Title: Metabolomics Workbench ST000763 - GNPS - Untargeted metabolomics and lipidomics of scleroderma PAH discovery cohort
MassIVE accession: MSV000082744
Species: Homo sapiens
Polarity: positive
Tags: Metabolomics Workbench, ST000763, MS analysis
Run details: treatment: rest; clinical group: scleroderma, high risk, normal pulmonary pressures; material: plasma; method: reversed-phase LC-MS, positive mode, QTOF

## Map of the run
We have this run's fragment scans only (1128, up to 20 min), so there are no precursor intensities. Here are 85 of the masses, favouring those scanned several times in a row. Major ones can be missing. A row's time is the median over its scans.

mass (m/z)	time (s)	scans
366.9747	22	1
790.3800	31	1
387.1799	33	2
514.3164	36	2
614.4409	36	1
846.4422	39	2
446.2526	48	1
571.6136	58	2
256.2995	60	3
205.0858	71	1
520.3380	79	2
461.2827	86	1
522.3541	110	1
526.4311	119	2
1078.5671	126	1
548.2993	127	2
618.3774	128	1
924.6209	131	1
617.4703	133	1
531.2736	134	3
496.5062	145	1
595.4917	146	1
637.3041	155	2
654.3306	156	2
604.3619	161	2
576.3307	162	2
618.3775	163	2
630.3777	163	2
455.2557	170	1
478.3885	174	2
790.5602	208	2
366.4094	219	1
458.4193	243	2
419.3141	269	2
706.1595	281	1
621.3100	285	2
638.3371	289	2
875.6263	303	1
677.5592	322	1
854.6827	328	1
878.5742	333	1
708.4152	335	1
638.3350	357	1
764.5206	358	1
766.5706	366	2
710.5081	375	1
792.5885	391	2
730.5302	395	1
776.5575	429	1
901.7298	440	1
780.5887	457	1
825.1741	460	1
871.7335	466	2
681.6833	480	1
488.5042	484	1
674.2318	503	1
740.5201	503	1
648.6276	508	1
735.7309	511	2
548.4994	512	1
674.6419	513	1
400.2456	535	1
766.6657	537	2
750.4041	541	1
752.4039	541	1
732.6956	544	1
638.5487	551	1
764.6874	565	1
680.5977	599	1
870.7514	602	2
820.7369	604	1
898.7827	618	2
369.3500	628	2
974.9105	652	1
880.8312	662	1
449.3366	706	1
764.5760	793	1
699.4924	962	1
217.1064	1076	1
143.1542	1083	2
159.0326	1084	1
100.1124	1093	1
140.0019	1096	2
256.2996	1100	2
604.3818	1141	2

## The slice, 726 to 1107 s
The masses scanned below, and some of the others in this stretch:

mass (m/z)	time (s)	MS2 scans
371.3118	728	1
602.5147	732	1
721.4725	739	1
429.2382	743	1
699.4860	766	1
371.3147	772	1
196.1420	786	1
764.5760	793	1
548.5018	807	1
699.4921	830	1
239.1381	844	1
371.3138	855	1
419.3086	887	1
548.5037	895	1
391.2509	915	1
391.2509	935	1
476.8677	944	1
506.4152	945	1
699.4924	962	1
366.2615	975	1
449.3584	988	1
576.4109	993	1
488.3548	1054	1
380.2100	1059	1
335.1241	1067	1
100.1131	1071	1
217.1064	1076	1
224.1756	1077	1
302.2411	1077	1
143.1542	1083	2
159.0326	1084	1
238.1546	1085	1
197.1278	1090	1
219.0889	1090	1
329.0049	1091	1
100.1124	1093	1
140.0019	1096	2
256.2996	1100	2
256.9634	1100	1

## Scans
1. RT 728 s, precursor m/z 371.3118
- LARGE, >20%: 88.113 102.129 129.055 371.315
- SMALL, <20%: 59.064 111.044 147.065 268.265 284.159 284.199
Fragments with one fitting formula: 129.055 C6H9O3+, 102.129 C6H16N+.

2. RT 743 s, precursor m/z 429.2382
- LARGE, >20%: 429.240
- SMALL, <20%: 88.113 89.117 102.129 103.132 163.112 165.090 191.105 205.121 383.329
Fragments with one fitting formula: 102.129 C6H16N+, 88.113 C5H14N+.

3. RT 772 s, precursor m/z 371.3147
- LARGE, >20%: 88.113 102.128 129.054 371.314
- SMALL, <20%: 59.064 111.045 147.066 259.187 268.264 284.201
Fragments with one fitting formula: 102.128 C6H16N+, 88.113 C5H14N+.

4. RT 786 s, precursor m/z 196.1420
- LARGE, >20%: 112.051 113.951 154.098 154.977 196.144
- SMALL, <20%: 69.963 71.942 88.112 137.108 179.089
Fragments with one fitting formula: 88.112 C5H14N+.

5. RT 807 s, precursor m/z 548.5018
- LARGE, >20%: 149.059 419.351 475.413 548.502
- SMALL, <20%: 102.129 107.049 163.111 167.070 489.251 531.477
[M+NH4]+ of C35H62O3; probably Irganox 1076, CCCCCCCCCCCCCCCCCCOC(=O)CCc1cc(C(C)(C)C)c(O)c(C(C)(C)C)c1 or a near isomer. Class: Fatty Acyls.
Fragment ions:
m/z 107.049 C7H7O+
m/z 149.059 C9H9O2+
m/z 419.351 C27H47O3+
m/z 475.413 C31H55O3+ (C4H11N lost)
m/z 531.477 C35H63O3+ (NH3 lost)
m/z 548.502 C35H66NO3+ precursor
Structure candidates for C35H62O3 [M+NH4]+, most likely first:
Irganox 1076, CCCCCCCCCCCCCCCCCCOC(=O)CCc1cc(C(C)(C)C)c(O)c(C(C)(C)C)c1, p=0.43
octadecyl 3-(2,3-ditert-butyl-4-hydroxyphenyl)propanoate, CCCCCCCCCCCCCCCCCCOC(=O)CCc1ccc(O)c(C(C)(C)C)c1C(C)(C)C, p=0.03
something else, p=0.54

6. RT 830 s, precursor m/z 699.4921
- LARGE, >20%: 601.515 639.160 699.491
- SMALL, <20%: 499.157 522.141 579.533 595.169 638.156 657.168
Best ion formula, uncertain: C37H73NaO8P+.

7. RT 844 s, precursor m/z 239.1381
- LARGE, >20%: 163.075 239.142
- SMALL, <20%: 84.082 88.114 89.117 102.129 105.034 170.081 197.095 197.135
Fragments with one fitting formula: 102.129 C6H16N+, 84.082 C5H10N+.

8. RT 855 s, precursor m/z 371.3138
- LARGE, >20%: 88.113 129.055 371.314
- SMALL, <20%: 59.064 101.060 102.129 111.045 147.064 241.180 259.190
Best ion formula, uncertain: C22H43O4+. Class: Fatty Acyls. A better scan would help confirm this.
Fragment ions:
m/z 101.060 C5H9O2+
m/z 111.045 C6H7O2+
m/z 129.055 C6H9O3+
m/z 241.180 C14H25O3+
m/z 259.190 C14H27O4+
m/z 371.314 C22H43O4+ precursor
Structure candidates for C22H42O4 [M+H]+, most likely first:
Dioctyl adipate, CCCCCCCCOC(=O)CCCCC(=O)OCCCCCCCC, p=0.26
Di(2-ethylhexyl) adipate, CCCCC(CC)COC(=O)CCCCC(=O)OCC(CC)CCCC, p=0.15
something else, p=0.59

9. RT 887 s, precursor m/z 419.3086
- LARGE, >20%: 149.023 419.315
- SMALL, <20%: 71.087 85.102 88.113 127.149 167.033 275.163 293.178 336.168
Fragments with one fitting formula: 127.149 C9H19+, 85.102 C6H13+.

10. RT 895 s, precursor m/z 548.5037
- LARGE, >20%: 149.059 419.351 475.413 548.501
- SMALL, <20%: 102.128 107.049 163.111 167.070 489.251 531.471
[M+NH4]+ of C35H62O3; probably Irganox 1076, CCCCCCCCCCCCCCCCCCOC(=O)CCc1cc(C(C)(C)C)c(O)c(C(C)(C)C)c1 or a near isomer. Class: Fatty Acyls.
Fragment ions:
m/z 107.049 C7H7O+
m/z 149.059 C9H9O2+
m/z 167.070 C9H11O3+
m/z 419.351 C27H47O3+
m/z 475.413 C31H55O3+ (C4H11N lost)
m/z 548.501 C35H66NO3+ precursor
Structure candidates for C35H62O3 [M+NH4]+, most likely first:
Irganox 1076, CCCCCCCCCCCCCCCCCCOC(=O)CCc1cc(C(C)(C)C)c(O)c(C(C)(C)C)c1, p=0.43
octadecyl 3-(2,3-ditert-butyl-4-hydroxyphenyl)propanoate, CCCCCCCCCCCCCCCCCCOC(=O)CCc1ccc(O)c(C(C)(C)C)c1C(C)(C)C, p=0.03
something else, p=0.54

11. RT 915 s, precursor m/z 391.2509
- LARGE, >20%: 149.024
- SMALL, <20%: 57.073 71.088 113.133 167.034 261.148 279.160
Formula candidates: C20H39O5S+ 0.15.

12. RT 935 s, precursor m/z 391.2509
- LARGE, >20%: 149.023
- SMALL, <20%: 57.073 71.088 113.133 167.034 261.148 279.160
Formula candidates: C20H39O5S+ 0.15.

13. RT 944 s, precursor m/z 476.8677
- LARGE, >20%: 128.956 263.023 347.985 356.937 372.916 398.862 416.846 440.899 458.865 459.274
Unknown.

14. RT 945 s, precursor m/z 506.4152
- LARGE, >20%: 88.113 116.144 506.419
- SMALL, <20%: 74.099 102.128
Fragments with one fitting formula: 116.144 C7H18N+, 102.128 C6H16N+.

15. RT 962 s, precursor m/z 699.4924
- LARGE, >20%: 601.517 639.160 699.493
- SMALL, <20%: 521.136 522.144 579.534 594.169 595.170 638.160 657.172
Best ion formula, uncertain: C37H73NaO8P+.

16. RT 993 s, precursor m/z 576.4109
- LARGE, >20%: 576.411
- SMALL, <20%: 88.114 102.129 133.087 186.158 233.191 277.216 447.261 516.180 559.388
Composition C30H58NO9+; not identified further.
Fragment ions:
m/z 133.087 C6H13O3+
m/z 233.191 C16H25O+
m/z 277.216 C18H29O2+
m/z 447.261 C22H39O9+
m/z 559.388 C30H55O9+ (NH3 lost)
m/z 576.411 C30H58NO9+ precursor

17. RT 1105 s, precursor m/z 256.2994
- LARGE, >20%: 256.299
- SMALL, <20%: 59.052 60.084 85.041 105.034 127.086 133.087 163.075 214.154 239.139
Best ion formula, uncertain: C17H38N+. The call may need more than this one scan.

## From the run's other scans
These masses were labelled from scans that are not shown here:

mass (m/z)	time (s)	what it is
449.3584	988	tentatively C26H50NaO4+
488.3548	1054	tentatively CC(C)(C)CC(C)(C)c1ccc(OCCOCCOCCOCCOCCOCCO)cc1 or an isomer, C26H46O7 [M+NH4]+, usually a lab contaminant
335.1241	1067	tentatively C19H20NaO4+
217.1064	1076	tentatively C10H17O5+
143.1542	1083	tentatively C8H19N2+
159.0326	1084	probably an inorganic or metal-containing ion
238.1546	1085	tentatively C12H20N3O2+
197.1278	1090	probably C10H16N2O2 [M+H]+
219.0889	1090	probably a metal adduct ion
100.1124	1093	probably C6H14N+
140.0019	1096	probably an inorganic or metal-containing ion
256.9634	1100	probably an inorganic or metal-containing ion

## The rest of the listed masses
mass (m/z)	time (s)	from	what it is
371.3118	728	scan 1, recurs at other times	unknown (perhaps background, or a peak's tail)
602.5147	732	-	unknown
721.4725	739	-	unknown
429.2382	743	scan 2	unknown
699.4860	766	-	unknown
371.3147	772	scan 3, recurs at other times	unknown (perhaps background, or a peak's tail)
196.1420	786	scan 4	unknown
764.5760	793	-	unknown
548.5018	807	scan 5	likely Irganox 1076 or an isomer, C35H62O3 [M+NH4]+, usually a lab contaminant
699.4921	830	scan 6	tentatively C37H73NaO8P+
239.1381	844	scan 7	unknown
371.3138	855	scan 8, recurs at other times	tentatively C22H43O4+ (perhaps background, or a peak's tail)
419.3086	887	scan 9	unknown
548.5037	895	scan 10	likely Irganox 1076 or an isomer, C35H62O3 [M+NH4]+, usually a lab contaminant
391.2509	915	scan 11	unknown
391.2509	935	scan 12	unknown
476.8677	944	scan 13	unknown
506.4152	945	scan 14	unknown
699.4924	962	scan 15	tentatively C37H73NaO8P+
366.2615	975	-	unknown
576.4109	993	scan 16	C30H58NO9+
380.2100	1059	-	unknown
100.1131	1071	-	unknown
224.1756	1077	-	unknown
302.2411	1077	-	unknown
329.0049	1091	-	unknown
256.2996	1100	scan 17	tentatively C17H38N+